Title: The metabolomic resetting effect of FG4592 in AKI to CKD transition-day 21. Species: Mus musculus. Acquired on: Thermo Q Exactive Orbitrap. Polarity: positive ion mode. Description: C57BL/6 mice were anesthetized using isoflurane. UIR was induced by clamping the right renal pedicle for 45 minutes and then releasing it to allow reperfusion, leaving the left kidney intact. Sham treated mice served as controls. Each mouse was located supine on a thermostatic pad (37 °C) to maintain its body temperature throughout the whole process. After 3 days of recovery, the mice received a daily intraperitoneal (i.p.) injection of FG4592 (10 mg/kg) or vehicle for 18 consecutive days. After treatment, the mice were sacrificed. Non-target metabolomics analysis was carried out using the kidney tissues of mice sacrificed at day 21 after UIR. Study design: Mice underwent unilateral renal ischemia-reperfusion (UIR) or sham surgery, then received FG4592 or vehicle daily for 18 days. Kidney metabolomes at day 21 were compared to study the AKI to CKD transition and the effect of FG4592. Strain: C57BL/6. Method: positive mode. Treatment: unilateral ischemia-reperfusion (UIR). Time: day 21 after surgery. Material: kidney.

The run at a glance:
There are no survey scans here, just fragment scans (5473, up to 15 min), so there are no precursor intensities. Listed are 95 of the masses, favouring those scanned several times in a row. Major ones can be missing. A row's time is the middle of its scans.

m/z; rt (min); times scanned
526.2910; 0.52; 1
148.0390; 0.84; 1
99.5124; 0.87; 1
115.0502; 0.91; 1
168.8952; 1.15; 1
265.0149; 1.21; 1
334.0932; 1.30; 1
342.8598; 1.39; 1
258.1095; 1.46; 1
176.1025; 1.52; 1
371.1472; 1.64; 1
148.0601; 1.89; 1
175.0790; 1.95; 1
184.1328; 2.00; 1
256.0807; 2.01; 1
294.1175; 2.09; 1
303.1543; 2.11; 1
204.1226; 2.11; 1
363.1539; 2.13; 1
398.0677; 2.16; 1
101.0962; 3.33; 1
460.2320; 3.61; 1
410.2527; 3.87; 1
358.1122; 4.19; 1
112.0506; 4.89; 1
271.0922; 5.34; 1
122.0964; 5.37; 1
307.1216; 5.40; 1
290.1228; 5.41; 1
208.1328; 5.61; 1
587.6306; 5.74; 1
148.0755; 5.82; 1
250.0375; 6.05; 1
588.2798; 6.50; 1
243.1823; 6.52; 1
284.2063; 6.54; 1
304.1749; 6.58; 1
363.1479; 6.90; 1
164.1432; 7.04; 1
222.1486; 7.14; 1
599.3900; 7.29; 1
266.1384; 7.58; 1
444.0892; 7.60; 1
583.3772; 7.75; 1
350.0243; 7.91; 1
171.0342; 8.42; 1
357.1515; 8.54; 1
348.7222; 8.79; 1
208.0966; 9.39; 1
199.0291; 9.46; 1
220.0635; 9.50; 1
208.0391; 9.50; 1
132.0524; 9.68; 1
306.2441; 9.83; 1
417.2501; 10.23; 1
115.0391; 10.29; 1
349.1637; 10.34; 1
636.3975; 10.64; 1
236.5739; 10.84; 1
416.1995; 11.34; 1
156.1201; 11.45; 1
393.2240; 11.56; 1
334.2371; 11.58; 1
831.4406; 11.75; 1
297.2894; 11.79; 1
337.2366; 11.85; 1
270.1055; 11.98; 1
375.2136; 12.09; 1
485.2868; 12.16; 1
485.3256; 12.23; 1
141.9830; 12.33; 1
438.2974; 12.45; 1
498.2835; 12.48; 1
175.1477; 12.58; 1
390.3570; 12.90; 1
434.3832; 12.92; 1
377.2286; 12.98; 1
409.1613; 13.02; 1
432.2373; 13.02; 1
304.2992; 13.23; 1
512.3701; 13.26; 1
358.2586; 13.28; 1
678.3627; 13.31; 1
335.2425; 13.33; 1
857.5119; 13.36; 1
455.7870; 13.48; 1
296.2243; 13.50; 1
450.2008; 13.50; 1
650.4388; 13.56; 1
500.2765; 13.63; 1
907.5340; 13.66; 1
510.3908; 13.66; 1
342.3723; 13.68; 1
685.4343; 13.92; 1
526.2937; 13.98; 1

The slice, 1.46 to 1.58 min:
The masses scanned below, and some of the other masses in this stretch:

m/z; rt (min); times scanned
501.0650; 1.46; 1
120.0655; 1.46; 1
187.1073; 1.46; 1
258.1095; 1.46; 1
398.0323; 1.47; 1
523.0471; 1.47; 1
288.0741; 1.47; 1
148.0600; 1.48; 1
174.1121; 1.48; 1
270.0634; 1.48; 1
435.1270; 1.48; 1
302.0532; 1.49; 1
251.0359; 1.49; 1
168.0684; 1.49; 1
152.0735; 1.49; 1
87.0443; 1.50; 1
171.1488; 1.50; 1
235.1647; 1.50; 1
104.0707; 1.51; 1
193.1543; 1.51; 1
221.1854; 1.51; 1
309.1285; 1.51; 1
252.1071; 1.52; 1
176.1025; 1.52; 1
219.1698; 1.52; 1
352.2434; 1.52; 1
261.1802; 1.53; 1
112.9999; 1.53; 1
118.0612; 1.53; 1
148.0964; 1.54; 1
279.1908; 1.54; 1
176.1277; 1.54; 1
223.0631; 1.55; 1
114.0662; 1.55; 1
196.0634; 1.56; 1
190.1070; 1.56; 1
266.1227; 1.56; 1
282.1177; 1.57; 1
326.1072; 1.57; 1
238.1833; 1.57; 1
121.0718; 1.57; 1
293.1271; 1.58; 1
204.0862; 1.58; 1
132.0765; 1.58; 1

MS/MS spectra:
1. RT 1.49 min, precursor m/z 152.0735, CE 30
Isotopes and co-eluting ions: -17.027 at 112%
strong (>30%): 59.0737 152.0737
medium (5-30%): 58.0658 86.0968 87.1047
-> Ranked ion formulas (unconfirmed): C5H14NO2S+ 0.66. If C5H14NO2S+: fragments: 86.0968 C5H12N+, 58.0658 C3H8N+.

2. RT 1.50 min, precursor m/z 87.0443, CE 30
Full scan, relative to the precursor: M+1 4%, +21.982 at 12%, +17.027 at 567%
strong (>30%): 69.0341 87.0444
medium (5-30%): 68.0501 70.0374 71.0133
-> Best ion formula, uncertain: C4H7O2+. Confidence 0.83.
Peak formulas, by exact mass: 87.0444 C4H7O2+ (precursor); 71.0133 C3H3O2+; 69.0341 C4H5O+

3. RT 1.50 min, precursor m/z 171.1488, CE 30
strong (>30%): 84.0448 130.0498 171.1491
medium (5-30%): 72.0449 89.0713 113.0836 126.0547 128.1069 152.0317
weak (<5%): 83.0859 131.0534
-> Best ion formula, uncertain: C9H19N2O+. Confidence 0.81.
Peak formulas, by exact mass: 171.1491 C9H19N2O+ (precursor); 128.1069 C7H14NO+; 89.0713 C3H9N2O+; 84.0448 C4H6NO+; 83.0859 C6H11+; 72.0449 C3H6NO+

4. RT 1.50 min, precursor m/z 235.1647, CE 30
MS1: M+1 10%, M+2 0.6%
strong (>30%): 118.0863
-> The ion is C10H23N2O4+. Confidence 0.97. Class: Carboxylic acids and derivatives.
Peak formulas, by exact mass: 118.0863 C5H12NO2+

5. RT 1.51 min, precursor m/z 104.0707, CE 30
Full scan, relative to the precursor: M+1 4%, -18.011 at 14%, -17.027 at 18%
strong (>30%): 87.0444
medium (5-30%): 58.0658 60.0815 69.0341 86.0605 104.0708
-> Neutral formula C4H9NO2 ([M+H]+); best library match gamma-Aminobutyric acid, SMILES NCCCC(=O)O. Alternative with the same formula: 3-aminoisobutanoic acid (CC(CN)C(=O)O). Compound class: Organic acids and derivatives / Carboxylic acids and derivatives.
Peak formulas, by exact mass: 104.0708 C4H10NO2+ (precursor); 87.0444 C4H7O2+; 86.0605 C4H8NO+; 69.0341 C4H5O+; 60.0815 C3H10N+

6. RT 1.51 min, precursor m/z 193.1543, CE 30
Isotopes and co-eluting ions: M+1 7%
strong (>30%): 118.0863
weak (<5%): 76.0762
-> Best ion formula, uncertain: C8H21N2O3+. Another ion of the same compound would help confirm this. Confidence 0.79.
Peak formulas, by exact mass: 118.0863 C5H12NO2+; 76.0762 C3H10NO+

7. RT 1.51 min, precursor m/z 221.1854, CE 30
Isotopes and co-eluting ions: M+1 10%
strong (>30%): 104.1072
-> Best ion formula, uncertain: C10H25N2O3+. Another ion of the same compound would help confirm this. Confidence 0.78.
Peak formulas, by exact mass: 104.1072 C5H14NO+

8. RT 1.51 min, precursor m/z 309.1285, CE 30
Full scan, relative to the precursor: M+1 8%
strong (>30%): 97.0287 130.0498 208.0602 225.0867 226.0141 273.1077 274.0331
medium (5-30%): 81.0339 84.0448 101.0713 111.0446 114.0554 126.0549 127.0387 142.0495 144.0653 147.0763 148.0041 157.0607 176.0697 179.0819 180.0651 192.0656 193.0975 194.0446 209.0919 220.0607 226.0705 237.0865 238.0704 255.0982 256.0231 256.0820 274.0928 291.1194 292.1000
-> Likely formula C11H20N2O8 ([M+H]+, ion C11H21N2O8+). Confidence 0.96. Class: Carboxylic acids and derivatives.
Peak formulas, by exact mass: 291.1194 C11H19N2O7+; 274.0928 C11H16NO7+; 273.1077 C11H17N2O6+; 256.0820 C11H14NO6+; 255.0982 C11H15N2O5+; 237.0865 C11H13N2O4+; 226.0705 C10H12NO5+; 225.0867 C10H13N2O4+; 220.0607 C11H10NO4+; 209.0919 C10H13N2O3+; 208.0602 C10H10NO4+; 194.0446 C9H8NO4+; 193.0975 C10H13N2O2+; 192.0656 C10H10NO3+; 180.0651 C9H10NO3+; 179.0819 C9H11N2O2+; 157.0607 C6H9N2O3+; 147.0763 C5H11N2O3+; 144.0653 C6H10NO3+; 142.0495 C6H8NO3+; 130.0498 C5H8NO3+; 127.0387 C6H7O3+; 126.0549 C6H8NO2+; 114.0554 C5H8NO2+; 111.0446 C6H7O2+; 101.0713 C4H9N2O+; 97.0287 C5H5O2+; 84.0448 C4H6NO+; 81.0339 C5H5O+
Chance of each structure for C11H20N2O8 [M+H]+: NC(=O)CCC(NCC(=O)C(O)C(O)C(O)CO)C(=O)O, p=0.45; NC(=O)CCC(NC(C=O)C(O)C(O)C(O)CO)C(=O)O (in silico), p=0.03; not listed, p=0.52

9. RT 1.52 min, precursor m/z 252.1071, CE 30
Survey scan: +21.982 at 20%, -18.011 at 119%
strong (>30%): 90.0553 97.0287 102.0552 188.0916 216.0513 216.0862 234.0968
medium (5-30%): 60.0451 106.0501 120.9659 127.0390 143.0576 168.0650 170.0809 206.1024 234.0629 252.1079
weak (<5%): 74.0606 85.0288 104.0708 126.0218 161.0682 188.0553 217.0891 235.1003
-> Likely formula C9H17NO7 ([M+H]+, ion C9H18NO7+). Confidence 0.95. Class: Carboxylic acids and derivatives.
Peak formulas, by exact mass: 252.1079 C9H18NO7+ (precursor); 234.0968 C9H16NO6+; 216.0862 C9H14NO5+; 206.1024 C8H16NO5+; 188.0916 C8H14NO4+; 188.0553 C7H10NO5+; 170.0809 C8H12NO3+; 168.0650 C8H10NO3+; 127.0390 C6H7O3+; 106.0501 C3H8NO3+; 104.0708 C4H10NO2+; 102.0552 C4H8NO2+; 97.0287 C5H5O2+; 90.0553 C3H8NO2+; 85.0288 C4H5O2+; 74.0606 C3H8NO+; 60.0451 C2H6NO+
Chance of each structure for C9H17NO7 [M+H]+: N-(1-Deoxy-1-fructosyl)alanine, CC(NCC1(O)OC(CO)C(O)C1O)C(=O)O, p=0.21; N-(1-deoxy-fructopyranos-1-yl)-alanine betaine, CC(NCC1(O)OCC(O)C(O)C1O)C(=O)O, p=0.16; CC(NC(C=O)C(O)C(O)C(O)CO)C(=O)O, p=0.14; CC(NCC(=O)C(O)C(O)C(O)CO)C(=O)O, p=0.04; not listed, p=0.45

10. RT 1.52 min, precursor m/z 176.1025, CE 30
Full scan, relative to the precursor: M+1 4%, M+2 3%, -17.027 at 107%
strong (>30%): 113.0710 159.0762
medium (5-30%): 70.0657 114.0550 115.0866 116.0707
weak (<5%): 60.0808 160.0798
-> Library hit: Citrulline; C6H13N3O3; [M+H]+; N=C(O)NCCCC(N)C(=O)O. Class: Organic acids and derivatives > Carboxylic acids and derivatives.
Peak formulas, by exact mass: 159.0762 C6H11N2O3+; 116.0707 C5H10NO2+ (piece *CCCC(N)C(=O)O); 115.0866 C5H11N2O+; 114.0550 C5H8NO2+; 113.0710 C5H9N2O+; 70.0657 C4H8N+

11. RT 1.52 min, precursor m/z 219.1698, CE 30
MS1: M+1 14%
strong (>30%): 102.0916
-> Ranked ion formulas (unconfirmed): C10H23N2O3+ 0.82. Small ions: 102.0916 C5H12NO+.

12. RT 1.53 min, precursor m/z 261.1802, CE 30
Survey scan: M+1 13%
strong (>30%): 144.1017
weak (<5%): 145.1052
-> Best ion formula, uncertain: C12H25N2O4+. Confidence 0.86.
Peak formulas, by exact mass: 144.1017 C7H14NO2+

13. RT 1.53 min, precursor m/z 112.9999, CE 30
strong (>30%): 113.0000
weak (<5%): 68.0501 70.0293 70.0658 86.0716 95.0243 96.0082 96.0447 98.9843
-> No annotation.

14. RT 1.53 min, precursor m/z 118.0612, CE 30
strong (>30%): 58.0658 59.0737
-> The ion is C3H8N3O2+. This scan alone may not settle the call. The spectrum may be mixed.

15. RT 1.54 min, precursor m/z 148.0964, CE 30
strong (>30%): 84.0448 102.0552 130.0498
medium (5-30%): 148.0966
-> The ion is C6H14NO3+. Confidence 1.00.
Peak formulas, by exact mass: 148.0966 C6H14NO3+ (precursor); 102.0552 C4H8NO2+; 84.0448 C4H6NO+

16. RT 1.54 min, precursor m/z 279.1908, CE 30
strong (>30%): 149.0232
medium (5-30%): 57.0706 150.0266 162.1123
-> Best ion formula, uncertain: C12H27N2O5+. Another ion of the same compound would help confirm this. The spectrum may be mixed.

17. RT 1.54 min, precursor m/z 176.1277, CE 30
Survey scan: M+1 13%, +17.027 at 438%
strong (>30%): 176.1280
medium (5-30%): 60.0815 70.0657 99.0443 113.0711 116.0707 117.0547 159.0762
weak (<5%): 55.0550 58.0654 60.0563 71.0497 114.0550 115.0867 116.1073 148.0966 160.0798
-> Likely formula C8H17NO3 ([M+H]+, ion C8H18NO3+). Confidence 0.80.
Peak formulas, by exact mass: 176.1280 C8H18NO3+ (precursor); 148.0966 C6H14NO3+; 117.0547 C5H9O3+; 116.1073 C6H14NO+; 116.0707 C5H10NO2+; 114.0550 C5H8NO2+; 99.0443 C5H7O2+; 71.0497 C4H7O+; 70.0657 C4H8N+; 60.0815 C3H10N+; 58.0654 C3H8N+; 55.0550 C4H7+

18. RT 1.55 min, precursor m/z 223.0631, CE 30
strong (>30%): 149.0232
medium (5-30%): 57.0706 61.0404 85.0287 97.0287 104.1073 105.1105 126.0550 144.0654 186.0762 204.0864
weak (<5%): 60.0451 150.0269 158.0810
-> Small ions: 144.0654 C6H10NO3+, 85.0287 C4H5O2+.

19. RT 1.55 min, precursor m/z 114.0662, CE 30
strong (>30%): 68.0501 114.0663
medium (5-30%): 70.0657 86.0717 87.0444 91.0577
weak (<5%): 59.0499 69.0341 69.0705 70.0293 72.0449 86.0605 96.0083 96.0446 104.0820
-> Likely formula C4H7N3O ([M+H]+, ion C4H8N3O+).

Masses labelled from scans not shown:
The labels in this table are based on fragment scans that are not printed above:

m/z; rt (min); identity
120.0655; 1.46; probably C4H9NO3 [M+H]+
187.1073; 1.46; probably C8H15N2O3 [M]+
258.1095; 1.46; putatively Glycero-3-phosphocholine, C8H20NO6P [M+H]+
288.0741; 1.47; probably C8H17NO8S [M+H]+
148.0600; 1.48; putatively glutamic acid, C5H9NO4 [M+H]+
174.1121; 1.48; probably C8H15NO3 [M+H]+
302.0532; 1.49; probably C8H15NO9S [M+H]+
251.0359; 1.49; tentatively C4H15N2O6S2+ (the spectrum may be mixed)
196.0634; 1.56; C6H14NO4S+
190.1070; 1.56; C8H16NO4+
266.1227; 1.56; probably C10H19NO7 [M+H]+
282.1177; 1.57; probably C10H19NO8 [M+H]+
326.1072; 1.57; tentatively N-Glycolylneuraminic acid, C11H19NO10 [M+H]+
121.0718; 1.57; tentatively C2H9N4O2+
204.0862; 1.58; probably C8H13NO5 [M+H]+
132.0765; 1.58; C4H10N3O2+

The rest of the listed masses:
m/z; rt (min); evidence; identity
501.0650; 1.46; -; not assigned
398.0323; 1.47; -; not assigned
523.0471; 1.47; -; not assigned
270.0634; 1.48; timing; probably [M+H-H2O]+ of the molecule that gives 288.0741 (C8H17NO8S)
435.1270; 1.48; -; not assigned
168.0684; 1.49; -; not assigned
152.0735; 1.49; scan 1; not assigned
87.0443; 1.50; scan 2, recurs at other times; tentatively C4H7O2+ (perhaps background, or a peak's tail)
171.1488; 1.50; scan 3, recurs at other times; tentatively C9H19N2O+ (perhaps background, or a peak's tail)
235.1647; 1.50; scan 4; C10H23N2O4+
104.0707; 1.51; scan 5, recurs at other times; putatively gamma-Aminobutyric acid or an isomer, C4H9NO2 [M+H]+ (perhaps background, or a peak's tail)
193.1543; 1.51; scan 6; tentatively C8H21N2O3+
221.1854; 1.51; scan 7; tentatively C10H25N2O3+
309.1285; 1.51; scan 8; probably C11H20N2O8 [M+H]+
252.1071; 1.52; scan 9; probably C9H17NO7 [M+H]+
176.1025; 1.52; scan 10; putatively Citrulline, C6H13N3O3 [M+H]+
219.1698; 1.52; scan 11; not assigned
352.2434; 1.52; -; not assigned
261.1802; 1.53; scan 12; tentatively C12H25N2O4+
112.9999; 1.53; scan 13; not assigned
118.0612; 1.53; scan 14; probably C3H8N3O2+ (the spectrum may be mixed)
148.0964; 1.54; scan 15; C6H14NO3+
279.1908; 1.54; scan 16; tentatively C12H27N2O5+ (the spectrum may be mixed)
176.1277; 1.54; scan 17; probably C8H17NO3 [M+H]+
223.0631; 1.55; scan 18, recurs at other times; not assigned (perhaps background, or a peak's tail)
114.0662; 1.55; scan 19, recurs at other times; probably C4H7N3O [M+H]+ (perhaps background, or a peak's tail)
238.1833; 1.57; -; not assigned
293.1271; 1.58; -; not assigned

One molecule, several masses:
- At 1.47 min, 2 masses probably come from one molecule, C8H17NO8S: 288.0741 [M+H]+ and 270.0634 [M+H-H2O]+.